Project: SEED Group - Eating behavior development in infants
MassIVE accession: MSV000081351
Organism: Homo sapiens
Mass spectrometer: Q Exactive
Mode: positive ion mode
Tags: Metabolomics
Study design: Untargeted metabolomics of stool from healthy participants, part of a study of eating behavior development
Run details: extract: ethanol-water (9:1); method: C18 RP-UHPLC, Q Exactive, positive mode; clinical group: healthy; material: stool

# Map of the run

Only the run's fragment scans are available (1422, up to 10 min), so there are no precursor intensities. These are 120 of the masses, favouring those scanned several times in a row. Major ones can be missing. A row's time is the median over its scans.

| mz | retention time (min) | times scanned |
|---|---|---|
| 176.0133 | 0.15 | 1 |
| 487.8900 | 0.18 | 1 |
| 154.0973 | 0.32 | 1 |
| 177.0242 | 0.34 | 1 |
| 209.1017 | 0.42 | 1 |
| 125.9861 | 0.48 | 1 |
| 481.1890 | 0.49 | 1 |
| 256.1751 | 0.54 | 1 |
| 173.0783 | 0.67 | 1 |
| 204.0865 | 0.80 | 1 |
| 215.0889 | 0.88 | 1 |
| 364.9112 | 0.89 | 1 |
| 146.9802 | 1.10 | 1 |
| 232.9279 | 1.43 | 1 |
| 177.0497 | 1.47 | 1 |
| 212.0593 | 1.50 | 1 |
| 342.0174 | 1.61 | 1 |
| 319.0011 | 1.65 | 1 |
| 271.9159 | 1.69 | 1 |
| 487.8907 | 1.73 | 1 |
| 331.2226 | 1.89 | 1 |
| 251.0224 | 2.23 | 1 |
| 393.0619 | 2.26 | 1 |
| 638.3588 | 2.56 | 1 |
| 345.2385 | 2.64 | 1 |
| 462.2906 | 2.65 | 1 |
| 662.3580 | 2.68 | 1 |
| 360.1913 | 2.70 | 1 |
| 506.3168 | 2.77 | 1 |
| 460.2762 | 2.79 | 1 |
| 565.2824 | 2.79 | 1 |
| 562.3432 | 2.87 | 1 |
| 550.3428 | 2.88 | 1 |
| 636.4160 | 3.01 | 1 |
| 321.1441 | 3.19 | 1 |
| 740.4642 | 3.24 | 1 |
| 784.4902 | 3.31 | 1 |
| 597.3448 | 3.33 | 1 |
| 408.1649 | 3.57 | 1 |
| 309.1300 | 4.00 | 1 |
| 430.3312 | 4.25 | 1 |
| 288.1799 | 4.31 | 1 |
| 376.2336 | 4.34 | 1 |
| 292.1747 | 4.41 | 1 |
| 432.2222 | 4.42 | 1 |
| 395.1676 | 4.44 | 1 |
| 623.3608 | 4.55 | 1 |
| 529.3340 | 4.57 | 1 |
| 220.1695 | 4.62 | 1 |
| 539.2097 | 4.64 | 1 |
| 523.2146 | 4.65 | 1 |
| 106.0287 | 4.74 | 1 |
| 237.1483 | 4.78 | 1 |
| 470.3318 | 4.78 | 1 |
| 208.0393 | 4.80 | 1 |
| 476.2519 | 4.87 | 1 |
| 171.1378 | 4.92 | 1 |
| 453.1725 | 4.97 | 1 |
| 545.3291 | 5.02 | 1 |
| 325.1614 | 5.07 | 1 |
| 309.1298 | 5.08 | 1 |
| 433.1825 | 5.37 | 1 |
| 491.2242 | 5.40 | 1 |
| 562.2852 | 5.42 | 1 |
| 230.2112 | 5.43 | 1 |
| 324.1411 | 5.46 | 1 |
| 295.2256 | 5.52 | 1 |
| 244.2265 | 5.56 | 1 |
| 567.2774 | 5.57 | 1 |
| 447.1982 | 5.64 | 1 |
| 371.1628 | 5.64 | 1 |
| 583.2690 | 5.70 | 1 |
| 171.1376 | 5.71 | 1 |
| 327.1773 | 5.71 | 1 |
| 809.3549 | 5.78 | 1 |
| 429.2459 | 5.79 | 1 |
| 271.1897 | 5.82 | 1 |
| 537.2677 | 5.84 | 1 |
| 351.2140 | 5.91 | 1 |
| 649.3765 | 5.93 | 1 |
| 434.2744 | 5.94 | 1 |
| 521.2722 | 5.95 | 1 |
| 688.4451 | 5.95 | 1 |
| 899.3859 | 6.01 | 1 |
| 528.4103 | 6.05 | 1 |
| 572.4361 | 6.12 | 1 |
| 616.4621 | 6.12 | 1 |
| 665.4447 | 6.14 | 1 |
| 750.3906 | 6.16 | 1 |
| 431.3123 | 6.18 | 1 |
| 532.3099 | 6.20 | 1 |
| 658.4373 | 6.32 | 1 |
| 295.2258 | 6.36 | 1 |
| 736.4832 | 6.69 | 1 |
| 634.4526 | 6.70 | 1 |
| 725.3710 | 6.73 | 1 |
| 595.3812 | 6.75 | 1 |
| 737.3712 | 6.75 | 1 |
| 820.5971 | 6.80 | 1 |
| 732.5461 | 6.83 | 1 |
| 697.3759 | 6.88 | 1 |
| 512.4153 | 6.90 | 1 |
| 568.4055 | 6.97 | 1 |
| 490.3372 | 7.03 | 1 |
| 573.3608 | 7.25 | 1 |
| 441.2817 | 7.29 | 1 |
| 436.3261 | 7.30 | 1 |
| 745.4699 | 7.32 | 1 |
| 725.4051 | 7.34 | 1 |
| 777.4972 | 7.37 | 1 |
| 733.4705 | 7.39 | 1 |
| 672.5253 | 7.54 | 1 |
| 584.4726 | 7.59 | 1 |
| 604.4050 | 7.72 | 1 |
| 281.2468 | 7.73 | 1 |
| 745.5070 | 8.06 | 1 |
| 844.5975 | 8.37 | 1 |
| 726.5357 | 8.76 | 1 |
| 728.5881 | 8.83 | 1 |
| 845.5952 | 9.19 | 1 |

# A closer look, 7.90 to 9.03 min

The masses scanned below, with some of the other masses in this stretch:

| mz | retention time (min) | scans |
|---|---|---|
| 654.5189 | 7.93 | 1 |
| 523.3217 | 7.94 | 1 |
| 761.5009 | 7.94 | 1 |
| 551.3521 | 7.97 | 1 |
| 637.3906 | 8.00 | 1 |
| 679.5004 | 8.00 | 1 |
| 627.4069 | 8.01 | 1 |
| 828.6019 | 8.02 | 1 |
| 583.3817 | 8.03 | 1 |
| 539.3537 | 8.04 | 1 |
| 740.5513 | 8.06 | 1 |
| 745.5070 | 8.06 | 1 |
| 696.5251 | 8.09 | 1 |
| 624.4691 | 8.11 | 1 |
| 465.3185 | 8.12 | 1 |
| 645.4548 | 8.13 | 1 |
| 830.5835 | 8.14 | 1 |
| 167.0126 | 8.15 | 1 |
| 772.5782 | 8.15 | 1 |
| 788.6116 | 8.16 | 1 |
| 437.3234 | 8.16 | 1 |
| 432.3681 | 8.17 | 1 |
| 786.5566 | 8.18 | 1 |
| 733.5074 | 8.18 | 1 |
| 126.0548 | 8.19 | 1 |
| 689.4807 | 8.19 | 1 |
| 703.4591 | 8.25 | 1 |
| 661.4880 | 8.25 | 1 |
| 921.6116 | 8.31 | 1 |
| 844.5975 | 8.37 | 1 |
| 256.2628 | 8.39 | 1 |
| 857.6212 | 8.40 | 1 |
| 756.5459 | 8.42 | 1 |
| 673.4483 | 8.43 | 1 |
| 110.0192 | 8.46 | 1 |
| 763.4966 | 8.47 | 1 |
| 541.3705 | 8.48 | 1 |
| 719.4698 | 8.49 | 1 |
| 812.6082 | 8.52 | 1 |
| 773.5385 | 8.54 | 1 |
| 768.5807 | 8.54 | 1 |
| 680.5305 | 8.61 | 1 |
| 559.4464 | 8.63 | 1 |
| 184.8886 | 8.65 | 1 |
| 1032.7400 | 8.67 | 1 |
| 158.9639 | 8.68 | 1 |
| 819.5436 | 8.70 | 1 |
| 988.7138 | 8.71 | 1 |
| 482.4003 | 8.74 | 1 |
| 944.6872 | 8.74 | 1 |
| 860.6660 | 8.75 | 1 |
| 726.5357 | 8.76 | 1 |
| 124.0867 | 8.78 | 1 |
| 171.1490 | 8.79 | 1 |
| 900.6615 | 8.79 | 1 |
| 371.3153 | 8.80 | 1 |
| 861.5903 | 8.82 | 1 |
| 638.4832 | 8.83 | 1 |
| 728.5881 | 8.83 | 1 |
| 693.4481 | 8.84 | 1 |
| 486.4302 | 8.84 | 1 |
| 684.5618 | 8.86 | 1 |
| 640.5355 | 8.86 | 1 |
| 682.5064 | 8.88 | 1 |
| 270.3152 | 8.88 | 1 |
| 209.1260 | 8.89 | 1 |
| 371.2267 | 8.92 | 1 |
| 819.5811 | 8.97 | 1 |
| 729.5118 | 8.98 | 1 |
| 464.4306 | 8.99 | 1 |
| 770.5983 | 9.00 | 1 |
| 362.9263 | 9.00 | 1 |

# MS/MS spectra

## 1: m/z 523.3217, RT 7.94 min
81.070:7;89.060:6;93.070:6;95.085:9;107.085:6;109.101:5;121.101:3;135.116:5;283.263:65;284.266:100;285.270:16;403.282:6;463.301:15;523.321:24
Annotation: Tentative composition C27H48NaO8+. A better scan would help confirm this. Much of the strong signal is not assigned to this ion.

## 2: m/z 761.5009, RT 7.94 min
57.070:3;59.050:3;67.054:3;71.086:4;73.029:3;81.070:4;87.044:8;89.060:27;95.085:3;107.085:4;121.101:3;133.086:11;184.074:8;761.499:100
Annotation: [M+Na]+ of C38H74O13; a weak lead is CCCCCCCCCCCC(=O)OCCOCCOCCOCCOCCOCCOCCOCCOCCOCCOC(=O)CCCCC or something close to it. This ion alone may not settle the call. Confidence 0.60.
Peak formulas, by exact mass:
- 761.499 precursor
- 121.101 C9H13+
- 107.085 C8H11+
- 95.085 C7H11+
- 89.060 C4H9O2+
- 87.044 C4H7O2+
- 81.070 C6H9+
- 73.029 C3H5O2+
- 71.086 C5H11+
- 67.054 C5H7+
- 59.050 C3H7O+
- 57.070 C4H9+

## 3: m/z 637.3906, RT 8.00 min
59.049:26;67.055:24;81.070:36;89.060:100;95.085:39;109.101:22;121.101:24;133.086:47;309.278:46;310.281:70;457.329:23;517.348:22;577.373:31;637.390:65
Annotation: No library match. Formula: undetermined. Neutral losses: C6H12O6 to 457.329. Small ions: 121.101 C9H13+, 109.101 C8H13+, 95.085 C7H11+, 89.060 C4H9O2+, 81.070 C6H9+, 67.055 C5H7+, 59.049 C3H7O+. Commonly read as 89.060 (polyethylene glycol unit), though other structures fit.

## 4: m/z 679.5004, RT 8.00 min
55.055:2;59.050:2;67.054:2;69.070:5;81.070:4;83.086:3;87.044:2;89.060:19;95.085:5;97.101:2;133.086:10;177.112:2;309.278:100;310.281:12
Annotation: [M+H]+ of C36H70O11; a weak lead is CCCCCCCCC=CCCCCCCCC(=O)OCCOCCOCCOCCOCCOCCOCCOCCOCCO or something close to it. Confidence 0.64. Likely class: Fatty Acyls.
Peak formulas, by exact mass:
- 309.278 C20H37O2+
- 95.085 C7H11+
- 89.060 C4H9O2+
- 81.070 C6H9+
- 69.070 C5H9+

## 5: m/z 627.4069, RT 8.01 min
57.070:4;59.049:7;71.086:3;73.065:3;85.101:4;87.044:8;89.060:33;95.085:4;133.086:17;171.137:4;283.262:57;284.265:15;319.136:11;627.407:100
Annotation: Tentative composition C32H60NaO10+. Confidence 0.59.
Peak formulas, by exact mass:
- 627.407 precursor
- 319.136 C12H24NaO8+
- 283.262 C18H35O2+
- 171.137 C10H19O2+
- 95.085 C7H11+
- 89.060 C4H9O2+
- 87.044 C4H7O2+
- 85.101 C6H13+
- 73.065 C4H9O+
- 71.086 C5H11+
- 59.049 C3H7O+
- 57.070 C4H9+
Structure candidates for C32H60O10 [M+Na]+, most likely first:
- Tween 80, CCCCCCCCC=CCCCCCCCC(=O)OCCOCC(OCCO)C1OCC(OCCO)C1OCCO (14%)
- CCCCCCCCC=CCCCCCCCC(=O)OCCOCCOCCOCCOCCOCCOCC(=O)O (in silico) (3%)
- none of these (83%)

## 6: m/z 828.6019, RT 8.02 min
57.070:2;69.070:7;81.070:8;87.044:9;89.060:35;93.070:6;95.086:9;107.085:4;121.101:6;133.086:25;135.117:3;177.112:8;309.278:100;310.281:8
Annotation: [M+NH4]+ of C42H82O14; a weak lead is CCCCCCCCC=CCCCCCCCC(=O)OCCOCCOCCOCCOCCOCCOCCOCCOCCOCCOCCOCCO or something close to it. Confidence 0.67.
Peak formulas, by exact mass:
- 309.278 C20H37O2+
- 177.112 C8H17O4+
- 121.101 C9H13+
- 95.086 C7H11+
- 93.070 C7H9+
- 89.060 C4H9O2+
- 87.044 C4H7O2+
- 81.070 C6H9+
- 69.070 C5H9+

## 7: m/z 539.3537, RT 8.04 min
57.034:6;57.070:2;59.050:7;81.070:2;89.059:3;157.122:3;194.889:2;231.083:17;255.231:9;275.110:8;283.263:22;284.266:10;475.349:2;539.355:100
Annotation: Likely formula C28H52O8 ([M+Na]+, ion C28H52NaO8+). Confidence 0.76.
Peak formulas, by exact mass:
- 539.355 precursor
- 283.263 C18H35O2+
- 275.110 C10H20NaO7+
- 255.231 C16H31O2+
- 231.083 C8H16NaO6+
- 157.122 C9H17O2+
- 81.070 C6H9+
- 59.050 C3H7O+
- 57.070 C4H9+
- 57.034 C3H5O+
Structure candidates for C28H52O8 [M+Na]+, most likely first:
- CCCCCCCCC=CCCCCCCCC(=O)OCCOCCOCCOCCOCC(=O)O (in silico) (19%)
- none of these (81%)

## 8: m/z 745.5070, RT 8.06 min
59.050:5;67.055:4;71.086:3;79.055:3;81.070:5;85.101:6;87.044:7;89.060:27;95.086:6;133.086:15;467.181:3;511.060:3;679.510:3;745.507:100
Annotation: Tentative composition C38H74NaO12+. Confidence 0.58.
Peak formulas, by exact mass:
- 745.507 precursor
- 95.086 C7H11+
- 89.060 C4H9O2+
- 87.044 C4H7O2+
- 85.101 C6H13+
- 81.070 C6H9+
- 79.055 C6H7+
- 71.086 C5H11+
- 67.055 C5H7+
- 59.050 C3H7O+

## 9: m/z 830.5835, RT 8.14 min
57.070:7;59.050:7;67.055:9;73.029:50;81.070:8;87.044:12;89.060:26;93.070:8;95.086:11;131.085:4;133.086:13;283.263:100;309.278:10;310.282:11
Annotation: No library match. Formula: undetermined. Small ions: 95.086 C7H11+, 93.070 C7H9+, 89.060 C4H9O2+, 87.044 C4H7O2+, 81.070 C6H9+, 73.029 C3H5O2+, 67.055 C5H7+, 59.050 C3H7O+, 57.070 C4H9+. Commonly read as 89.060 (polyethylene glycol unit), though other structures fit.

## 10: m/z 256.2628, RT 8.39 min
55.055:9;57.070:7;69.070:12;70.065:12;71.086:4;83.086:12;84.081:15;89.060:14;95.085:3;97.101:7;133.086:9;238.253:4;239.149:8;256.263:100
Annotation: Likely formula C16H33NO ([M+H]+, ion C16H34NO+). Confidence 0.71.
Peak formulas, by exact mass:
- 256.263 precursor
- 238.253 C16H32N+ loss of H2O
- 97.101 C7H13+ loss of C9H21NO
- 95.085 C7H11+
- 84.081 C5H10N+ loss of C11H24O
- 83.086 C6H11+ loss of C10H23NO
- 71.086 C5H11+ loss of C11H23NO
- 70.065 C4H8N+ loss of C12H26O
- 69.070 C5H9+ loss of C11H25NO
- 57.070 C4H9+ loss of C12H25NO
- 55.055 C4H7+

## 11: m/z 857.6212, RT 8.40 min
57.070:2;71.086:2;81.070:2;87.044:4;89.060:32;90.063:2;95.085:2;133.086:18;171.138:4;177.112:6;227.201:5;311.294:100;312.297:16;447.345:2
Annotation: Tentative composition C44H89O15+. Confidence 0.73.
Peak formulas, by exact mass:
- 311.294 C20H39O2+
- 227.201 C14H27O2+
- 177.112 C8H17O4+
- 171.138 C10H19O2+
- 89.060 C4H9O2+
- 87.044 C4H7O2+

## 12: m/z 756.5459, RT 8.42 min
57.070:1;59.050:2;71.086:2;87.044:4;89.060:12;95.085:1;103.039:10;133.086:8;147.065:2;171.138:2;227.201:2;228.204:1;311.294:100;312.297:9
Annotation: Likely CCCCCCCCCCCCCCCCCC(=O)OCCOCCOCCOCCOCCOCCOCCOCCOCCOCC(=O)O or a close isomer (C38H74O13, [M+NH4]+). Confidence 0.74.
Peak formulas, by exact mass:
- 311.294 C20H39O2+
- 103.039 C4H7O3+
- 89.060 C4H9O2+
- 87.044 C4H7O2+

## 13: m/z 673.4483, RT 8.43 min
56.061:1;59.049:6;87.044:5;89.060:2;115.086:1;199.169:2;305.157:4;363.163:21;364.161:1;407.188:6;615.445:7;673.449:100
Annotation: Likely CCCCCCCCCCCCCCCCCC(=O)OCCOCCOCCOCCOCCOCCOCCOCC(=O)O or a close isomer (C34H66O11, [M+Na]+). Confidence 0.73.
Peak formulas, by exact mass:
- 673.449 precursor
- 407.188 C16H32NaO10+
- 305.157 C12H26NaO7+
- 199.169 C12H23O2+
- 89.060 C4H9O2+
- 87.044 C4H7O2+
- 59.049 C3H7O+

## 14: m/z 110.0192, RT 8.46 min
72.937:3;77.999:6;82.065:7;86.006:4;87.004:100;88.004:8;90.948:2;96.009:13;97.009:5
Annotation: Reads as inorganic or metal-containing ion. Confidence 0.91.

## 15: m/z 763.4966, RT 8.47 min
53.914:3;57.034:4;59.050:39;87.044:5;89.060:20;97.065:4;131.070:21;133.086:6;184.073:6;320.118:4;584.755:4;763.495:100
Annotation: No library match. Formula: undetermined. Small ions: 89.060 C4H9O2+, 87.044 C4H7O2+, 59.050 C3H7O+, 57.034 C3H5O+. Commonly read as 89.060 (polyethylene glycol unit), though other structures fit.

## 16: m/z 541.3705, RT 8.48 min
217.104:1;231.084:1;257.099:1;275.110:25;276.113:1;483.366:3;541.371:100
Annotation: Likely CCCCCCCCCCCCCCCCCC(=O)OCCOCCOCCOCCOCC(=O)O or a close isomer (C28H54O8, [M+Na]+). Confidence 0.79.
Peak formulas, by exact mass:
- 541.371 precursor
- 275.110 C10H20NaO7+
- 231.084 C8H16NaO6+

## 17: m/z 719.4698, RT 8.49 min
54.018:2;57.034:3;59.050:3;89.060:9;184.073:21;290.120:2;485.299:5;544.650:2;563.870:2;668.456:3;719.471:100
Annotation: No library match. Formula: undetermined. Small ions: 89.060 C4H9O2+, 59.050 C3H7O+, 57.034 C3H5O+. Commonly read as 89.060 (polyethylene glycol unit), though other structures fit.

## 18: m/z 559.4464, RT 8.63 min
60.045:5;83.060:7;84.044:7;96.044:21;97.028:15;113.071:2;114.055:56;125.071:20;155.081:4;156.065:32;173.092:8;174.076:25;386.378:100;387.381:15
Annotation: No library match. Tentative formulas, best first: C34H59N2O4+ 0.49. Small ions: 114.055 C5H8NO2+, 84.044 C4H6NO+, 83.060 C4H7N2+.

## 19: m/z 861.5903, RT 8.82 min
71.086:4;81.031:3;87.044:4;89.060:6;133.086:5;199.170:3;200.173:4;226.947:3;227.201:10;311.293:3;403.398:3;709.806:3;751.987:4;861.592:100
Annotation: Tentative composition C44H86NaO14+. A better scan would help confirm this. Confidence 0.72.
Peak formulas, by exact mass:
- 861.592 precursor
- 311.293 C20H39O2+
- 227.201 C14H27O2+
- 199.170 C12H23O2+
- 89.060 C4H9O2+
- 87.044 C4H7O2+
- 81.031 C3H6NaO+
- 71.086 C5H11+
Structure candidates for C44H86O14 [M+Na]+, most likely first:
- CCCCCCCCCCCC(=O)OCCOCCOCCOCCOCCOCCOCCOCCOCCOCCOCCOC(=O)CCCCCCCCC (24%)
- none of these (76%)

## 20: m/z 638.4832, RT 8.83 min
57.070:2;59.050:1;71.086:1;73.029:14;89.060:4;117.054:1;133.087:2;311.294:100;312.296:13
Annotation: [M+NH4]+ of C33H64O10; a weak lead is CCCCCCCCCCCCCCCCCC(=O)OCCOCCOCCOCCOCCOCCOCCC(=O)O or something close to it. Confidence 0.68.
Peak formulas, by exact mass:
- 311.294 C20H39O2+
- 89.060 C4H9O2+
- 73.029 C3H5O2+

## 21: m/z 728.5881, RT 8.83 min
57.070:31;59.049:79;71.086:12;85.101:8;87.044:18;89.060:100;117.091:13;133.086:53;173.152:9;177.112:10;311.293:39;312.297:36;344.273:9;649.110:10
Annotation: [M+NH4]+ of C38H78O11; a weak lead is CCCCCCCCCCCCCCCCCCOCCOCCOCCOCCOCCOCCOCCOCCOCCOCCO or something close to it. Confidence 0.52.
Peak formulas, by exact mass:
- 311.293 C20H39O2+
- 117.091 C6H13O2+
- 87.044 C4H7O2+
- 85.101 C6H13+
- 71.086 C5H11+
- 59.049 C3H7O+
- 57.070 C4H9+
Structure candidates for C38H78O11 [M+NH4]+, most likely first:
- CCCCCCCCCCCCCCCCCCOCCOCCOCCOCCOCCOCCOCCOCCOCCOCCO (41%)
- CCCCCCCCCCCCCCCCCCOCCOCCOCCOCCOCCOCCOCCOCC(O)COC(C)CO (5%)
- none of these (54%)

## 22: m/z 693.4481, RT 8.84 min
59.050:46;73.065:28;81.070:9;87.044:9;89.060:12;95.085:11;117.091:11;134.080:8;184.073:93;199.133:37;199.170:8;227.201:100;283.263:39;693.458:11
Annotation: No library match. Formula: undetermined. Small ions: 95.085 C7H11+, 89.060 C4H9O2+, 87.044 C4H7O2+, 81.070 C6H9+, 59.050 C3H7O+.

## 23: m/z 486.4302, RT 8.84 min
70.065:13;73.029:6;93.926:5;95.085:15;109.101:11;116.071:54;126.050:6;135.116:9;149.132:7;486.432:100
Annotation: Tentative composition C32H56NO2+. Confidence 0.85.
Peak formulas, by exact mass:
- 486.432 precursor
- 149.132 C11H17+
- 135.116 C10H15+
- 116.071 C5H10NO2+
- 109.101 C8H13+
- 95.085 C7H11+
- 73.029 C3H5O2+
- 70.065 C4H8N+
Structure candidates for C32H55NO2 [M+H]+, most likely first:
- C=CC(=O)NCCOC1CCC2(C)C(CCC3C2CCC2(C)C(C(C)CCCC(C)C)CCC32)C1 (14%)
- none of these (86%)

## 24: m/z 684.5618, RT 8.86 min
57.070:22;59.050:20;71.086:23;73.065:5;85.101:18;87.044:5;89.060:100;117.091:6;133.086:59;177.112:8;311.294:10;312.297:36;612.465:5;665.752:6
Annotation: Likely formula C36H74O10 ([M+NH4]+, ion C36H78NO10+). Confidence 0.95.
Peak formulas, by exact mass:
- 612.465 C31H66NO10+ loss of C5H12
- 311.294 C20H39O2+
- 117.091 C6H13O2+
- 87.044 C4H7O2+
- 85.101 C6H13+
- 73.065 C4H9O+
- 71.086 C5H11+
- 59.050 C3H7O+
- 57.070 C4H9+
Structure candidates for C36H74O10 [M+NH4]+, most likely first:
- CCCCCCCCCCCCCCCCCCOCCOCCOCCOCCOCCOCCOCCOCCOCCO (18%)
- CCCCCCCCCCCCCCOCC(C)OCC(C)OCC(C)OCC(C)OCCOCCOCCOCCOCCO (12%)
- CCCCCCCCCCCCCCCCOCC(C)OCC(C)OCCOCCOCCOCCOCCOCCOCCO (11%)
- CCCCCCCCCCCCCCCOCC(C)OCC(C)OCC(C)OCCOCCOCCOCCOCCOCCO (7%)
- CCCCCCCCCCCCCOCC(C)OCC(C)OCC(C)OCC(C)OCC(C)OCCOCCOCCOCCO (4%)
- none of these (48%)

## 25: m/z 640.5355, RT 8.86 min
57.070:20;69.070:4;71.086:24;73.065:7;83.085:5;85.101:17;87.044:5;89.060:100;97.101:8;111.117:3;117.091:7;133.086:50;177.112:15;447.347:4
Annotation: [M+NH4]+ of C34H70O9; a weak lead is CCCCCCCCCCCCCCCCCCOCCOCCOCCOCCOCCOCCOCCOCCO or something close to it. Confidence 0.62.
Peak formulas, by exact mass:
- 117.091 C6H13O2+
- 97.101 C7H13+
- 87.044 C4H7O2+
- 85.101 C6H13+
- 83.085 C6H11+
- 73.065 C4H9O+
- 71.086 C5H11+
- 57.070 C4H9+

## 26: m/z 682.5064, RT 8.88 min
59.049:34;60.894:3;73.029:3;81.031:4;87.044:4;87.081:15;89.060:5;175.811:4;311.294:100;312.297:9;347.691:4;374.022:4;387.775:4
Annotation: [M+NH4]+ of C35H68O11; a weak lead is CCCCCCCCCCCCCCCCCC(=O)OCCOCCOCCOCCOCCOCCOCCOCCC(=O)O or something close to it. Confidence 0.50.
Peak formulas, by exact mass:
- 311.294 C20H39O2+
- 89.060 C4H9O2+
- 87.081 C5H11O+
- 87.044 C4H7O2+
- 59.049 C3H7O+
Structure candidates for C35H68O11 [M+NH4]+, most likely first:
- CCCCCCCCCCCCCCCCCC(=O)OCCOCCOCCOCCOCCOCCOCCOCCC(=O)O (39%)
- CCCCCCCCCCCCCCCCCC(=O)OCCOCCOCCOCCOCCOCCOCCOCC(=O)OC (28%)
- none of these (33%)

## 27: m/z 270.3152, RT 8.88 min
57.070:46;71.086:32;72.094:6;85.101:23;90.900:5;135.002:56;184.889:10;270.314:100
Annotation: Composition C18H40N+; not identified further. Confidence 1.00. Likely class: Organonitrogen compounds.
Peak formulas, by exact mass:
- 270.314 precursor
- 85.101 C6H13+ loss of C12H27N
- 71.086 C5H11+ loss of C13H29N
- 57.070 C4H9+

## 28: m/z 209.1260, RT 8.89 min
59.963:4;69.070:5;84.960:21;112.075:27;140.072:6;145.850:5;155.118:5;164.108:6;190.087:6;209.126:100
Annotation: Composition C9H18N2NaO2+; not identified further. This ion alone may not settle the call.

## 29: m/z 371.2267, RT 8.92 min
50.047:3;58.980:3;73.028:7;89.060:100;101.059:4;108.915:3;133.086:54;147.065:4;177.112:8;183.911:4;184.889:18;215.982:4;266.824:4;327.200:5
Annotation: [M+H]+ of C16H34O9, probably Octaethylene glycol, OCCOCCOCCOCCOCCOCCOCCOCCO. Confidence 0.89.
Peak formulas, by exact mass:
- 327.200 C14H31O8+ loss of C2H4O
- 177.112 C8H17O4+ (*CCOCCOCCOCCO)
- 147.065 C6H11O4+
- 89.060 C4H9O2+ (*CCOCCO)
- 73.028 C3H5O2+
Structure candidates for C16H34O9 [M+H]+, most likely first:
- Octaethylene glycol, OCCOCCOCCOCCOCCOCCOCCOCCO (89%)
- none of these (11%)

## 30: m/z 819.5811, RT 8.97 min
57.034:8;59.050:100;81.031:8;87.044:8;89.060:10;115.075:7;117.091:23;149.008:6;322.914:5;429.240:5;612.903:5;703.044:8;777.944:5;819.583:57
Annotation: Likely formula C42H84O13 ([M+Na]+, ion C42H84NaO13+). This ion alone may not settle the call. Confidence 0.73.
Peak formulas, by exact mass:
- 819.583 precursor
- 149.008 C4H5O6+
- 117.091 C6H13O2+
- 115.075 C6H11O2+
- 89.060 C4H9O2+
- 87.044 C4H7O2+
- 81.031 C3H6NaO+
- 59.050 C3H7O+
- 57.034 C3H5O+

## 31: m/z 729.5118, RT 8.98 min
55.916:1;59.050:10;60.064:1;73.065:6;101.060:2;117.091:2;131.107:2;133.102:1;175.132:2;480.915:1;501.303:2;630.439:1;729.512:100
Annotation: Likely formula C38H74O11 ([M+Na]+, ion C38H74NaO11+). This ion alone may not settle the call. Confidence 0.77.
Peak formulas, by exact mass:
- 729.512 precursor
- 501.303 C24H46NaO9+
- 131.107 C7H15O2+
- 117.091 C6H13O2+
- 101.060 C5H9O2+
- 73.065 C4H9O+
- 59.050 C3H7O+

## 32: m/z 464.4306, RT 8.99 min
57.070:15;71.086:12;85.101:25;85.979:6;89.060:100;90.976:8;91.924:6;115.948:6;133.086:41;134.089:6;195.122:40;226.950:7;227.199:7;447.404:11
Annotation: [M+NH4]+ of C26H54O5; a weak lead is 2-[2-[2-(2-octadecoxyethoxy)ethoxy]ethoxy]ethanol, CCCCCCCCCCCCCCCCCCOCCOCCOCCOCCO or something close to it. Confidence 0.65.
Peak formulas, by exact mass:
- 447.404 C26H55O5+ loss of NH3
- 227.199 C14H27O2+
- 195.122 C8H19O5+
- 85.101 C6H13+
- 71.086 C5H11+
- 57.070 C4H9+

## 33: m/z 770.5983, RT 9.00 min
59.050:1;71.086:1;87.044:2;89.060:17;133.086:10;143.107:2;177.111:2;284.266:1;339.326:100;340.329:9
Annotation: Likely formula C40H80O12 ([M+NH4]+, ion C40H84NO12+). Confidence 0.85.
Peak formulas, by exact mass:
- 339.326 C22H43O2+
- 89.060 C4H9O2+
Structure candidates for C40H80O12 [M+NH4]+, most likely first:
- CCCCCCCCCCCCCCCCCCCC(=O)OCCOCCOCCOCCOCCOCCOCCOCCOCCOCCO (in silico) (14%)
- CCCCCCCCC=CCCCCCCCCOCCOCCOCCOCCOCCOCCOCCOCCOCCOCCOCCO (in silico) (3%)
- none of these (83%)

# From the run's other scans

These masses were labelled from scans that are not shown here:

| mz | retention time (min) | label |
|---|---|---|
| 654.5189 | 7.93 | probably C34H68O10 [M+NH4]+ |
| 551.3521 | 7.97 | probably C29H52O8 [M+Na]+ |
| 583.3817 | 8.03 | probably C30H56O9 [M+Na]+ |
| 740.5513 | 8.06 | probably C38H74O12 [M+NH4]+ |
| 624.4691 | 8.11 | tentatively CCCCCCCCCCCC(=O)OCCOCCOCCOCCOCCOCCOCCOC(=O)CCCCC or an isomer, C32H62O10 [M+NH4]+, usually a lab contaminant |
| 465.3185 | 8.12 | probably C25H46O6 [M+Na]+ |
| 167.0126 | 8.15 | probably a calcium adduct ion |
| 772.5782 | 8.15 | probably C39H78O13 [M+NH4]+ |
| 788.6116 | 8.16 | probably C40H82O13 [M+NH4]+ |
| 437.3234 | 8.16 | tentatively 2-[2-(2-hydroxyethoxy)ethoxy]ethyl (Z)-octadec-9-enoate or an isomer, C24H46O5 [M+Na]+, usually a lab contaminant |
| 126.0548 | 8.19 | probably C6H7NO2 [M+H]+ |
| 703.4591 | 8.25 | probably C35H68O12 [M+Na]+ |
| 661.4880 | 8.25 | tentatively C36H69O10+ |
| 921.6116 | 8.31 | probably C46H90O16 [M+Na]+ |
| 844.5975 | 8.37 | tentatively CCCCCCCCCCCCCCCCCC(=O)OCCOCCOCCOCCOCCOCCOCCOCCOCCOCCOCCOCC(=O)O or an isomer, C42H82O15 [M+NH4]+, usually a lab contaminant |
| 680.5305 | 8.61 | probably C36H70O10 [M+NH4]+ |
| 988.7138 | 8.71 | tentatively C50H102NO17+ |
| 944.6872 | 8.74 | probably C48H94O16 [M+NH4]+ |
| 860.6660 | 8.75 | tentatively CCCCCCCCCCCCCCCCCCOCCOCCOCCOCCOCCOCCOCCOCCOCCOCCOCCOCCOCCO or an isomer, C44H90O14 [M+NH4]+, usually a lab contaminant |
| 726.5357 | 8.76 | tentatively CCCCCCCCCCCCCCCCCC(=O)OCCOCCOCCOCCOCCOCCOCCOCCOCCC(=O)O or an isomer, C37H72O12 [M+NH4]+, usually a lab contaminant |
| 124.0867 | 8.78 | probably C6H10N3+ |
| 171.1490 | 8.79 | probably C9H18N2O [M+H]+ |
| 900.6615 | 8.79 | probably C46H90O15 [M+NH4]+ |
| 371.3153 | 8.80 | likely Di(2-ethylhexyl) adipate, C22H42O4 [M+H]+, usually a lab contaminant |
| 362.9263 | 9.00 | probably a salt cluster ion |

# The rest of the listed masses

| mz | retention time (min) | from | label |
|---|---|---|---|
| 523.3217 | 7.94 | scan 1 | tentatively C27H48NaO8+ (the spectrum may be mixed) |
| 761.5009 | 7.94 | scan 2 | tentatively CCCCCCCCCCCC(=O)OCCOCCOCCOCCOCCOCCOCCOCCOCCOCCOC(=O)CCCCC or an isomer, C38H74O13 [M+Na]+, usually a lab contaminant |
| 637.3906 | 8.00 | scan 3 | unlabelled |
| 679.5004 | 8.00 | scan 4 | tentatively CCCCCCCCC=CCCCCCCCC(=O)OCCOCCOCCOCCOCCOCCOCCOCCOCCO or an isomer, C36H70O11 [M+H]+, usually a lab contaminant |
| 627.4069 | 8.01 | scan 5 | tentatively C32H60NaO10+ |
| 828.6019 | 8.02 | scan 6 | tentatively CCCCCCCCC=CCCCCCCCC(=O)OCCOCCOCCOCCOCCOCCOCCOCCOCCOCCOCCOCCO or an isomer, C42H82O14 [M+NH4]+, usually a lab contaminant |
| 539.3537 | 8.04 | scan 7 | probably C28H52O8 [M+Na]+ |
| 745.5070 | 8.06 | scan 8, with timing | probably [M+Na]+ of the molecule that gives 740.5513 (C38H74O12) |
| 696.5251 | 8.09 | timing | probably [M+NH4]+ of the molecule that gives 679.5004 (C36H70O11), usually a lab contaminant |
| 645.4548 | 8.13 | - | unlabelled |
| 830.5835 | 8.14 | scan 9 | unlabelled |
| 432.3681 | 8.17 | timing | probably [M+NH4]+ of the molecule that gives 437.3234 (C24H46O5), usually a lab contaminant |
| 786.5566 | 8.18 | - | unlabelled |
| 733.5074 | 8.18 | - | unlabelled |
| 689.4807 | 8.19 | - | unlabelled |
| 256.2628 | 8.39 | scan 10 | probably C16H33NO [M+H]+ |
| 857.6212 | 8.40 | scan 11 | tentatively C44H89O15+ |
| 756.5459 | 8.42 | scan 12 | likely CCCCCCCCCCCCCCCCCC(=O)OCCOCCOCCOCCOCCOCCOCCOCCOCCOCC(=O)O or an isomer, C38H74O13 [M+NH4]+, usually a lab contaminant |
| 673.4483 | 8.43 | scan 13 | likely CCCCCCCCCCCCCCCCCC(=O)OCCOCCOCCOCCOCCOCCOCCOCC(=O)O or an isomer, C34H66O11 [M+Na]+, usually a lab contaminant |
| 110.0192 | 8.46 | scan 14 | probably an inorganic or metal-containing ion |
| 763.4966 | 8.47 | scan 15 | unlabelled |
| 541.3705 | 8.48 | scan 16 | likely CCCCCCCCCCCCCCCCCC(=O)OCCOCCOCCOCCOCC(=O)O or an isomer, C28H54O8 [M+Na]+, usually a lab contaminant |
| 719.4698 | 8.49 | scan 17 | unlabelled |
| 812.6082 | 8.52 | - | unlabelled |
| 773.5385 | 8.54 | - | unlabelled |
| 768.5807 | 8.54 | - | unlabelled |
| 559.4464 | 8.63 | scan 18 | unlabelled |
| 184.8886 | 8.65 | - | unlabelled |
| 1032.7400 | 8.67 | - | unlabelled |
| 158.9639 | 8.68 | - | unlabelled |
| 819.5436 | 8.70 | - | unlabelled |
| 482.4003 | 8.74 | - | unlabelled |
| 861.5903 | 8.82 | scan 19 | tentatively C44H86NaO14+ |
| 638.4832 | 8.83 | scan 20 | tentatively CCCCCCCCCCCCCCCCCC(=O)OCCOCCOCCOCCOCCOCCOCCC(=O)O or an isomer, C33H64O10 [M+NH4]+, usually a lab contaminant |
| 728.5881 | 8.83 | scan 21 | tentatively CCCCCCCCCCCCCCCCCCOCCOCCOCCOCCOCCOCCOCCOCCOCCOCCO or an isomer, C38H78O11 [M+NH4]+, usually a lab contaminant |
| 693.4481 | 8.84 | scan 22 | unlabelled |
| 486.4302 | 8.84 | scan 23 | tentatively C32H56NO2+ |
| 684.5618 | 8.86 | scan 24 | probably C36H74O10 [M+NH4]+ |
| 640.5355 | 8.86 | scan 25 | tentatively CCCCCCCCCCCCCCCCCCOCCOCCOCCOCCOCCOCCOCCOCCO or an isomer, C34H70O9 [M+NH4]+, usually a lab contaminant |
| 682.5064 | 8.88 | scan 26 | tentatively CCCCCCCCCCCCCCCCCC(=O)OCCOCCOCCOCCOCCOCCOCCOCCC(=O)O or an isomer, C35H68O11 [M+NH4]+, usually a lab contaminant |
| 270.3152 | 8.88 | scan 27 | C18H40N+ |
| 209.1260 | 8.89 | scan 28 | probably C9H18N2NaO2+ |
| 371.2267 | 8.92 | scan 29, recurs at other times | likely Octaethylene glycol, C16H34O9 [M+H]+, usually a lab contaminant (perhaps background, or a peak's tail) |
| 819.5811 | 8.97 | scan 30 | probably C42H84O13 [M+Na]+ |
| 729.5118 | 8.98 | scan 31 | probably C38H74O11 [M+Na]+ |
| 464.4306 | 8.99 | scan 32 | tentatively 2-[2-[2-(2-octadecoxyethoxy)ethoxy]ethoxy]ethanol or an isomer, C26H54O5 [M+NH4]+, usually a lab contaminant |
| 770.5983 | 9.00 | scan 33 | probably C40H80O12 [M+NH4]+ |

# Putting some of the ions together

- At 8.00 min, 2 masses probably come from one molecule, tentatively CCCCCCCCC=CCCCCCCCC(=O)OCCOCCOCCOCCOCCOCCOCCOCCOCCO or an isomer (C36H70O11), usually a lab contaminant: 679.5004 [M+H]+ and 696.5251 [M+NH4]+.
- At 8.06 min, 2 masses probably come from one molecule, C38H74O12: 740.5513 [M+NH4]+ and 745.5070 [M+Na]+.
- At 8.16 min, 2 masses probably come from one molecule, tentatively 2-[2-(2-hydroxyethoxy)ethoxy]ethyl (Z)-octadec-9-enoate or an isomer (C24H46O5), usually a lab contaminant: 437.3234 [M+Na]+ and 432.3681 [M+NH4]+.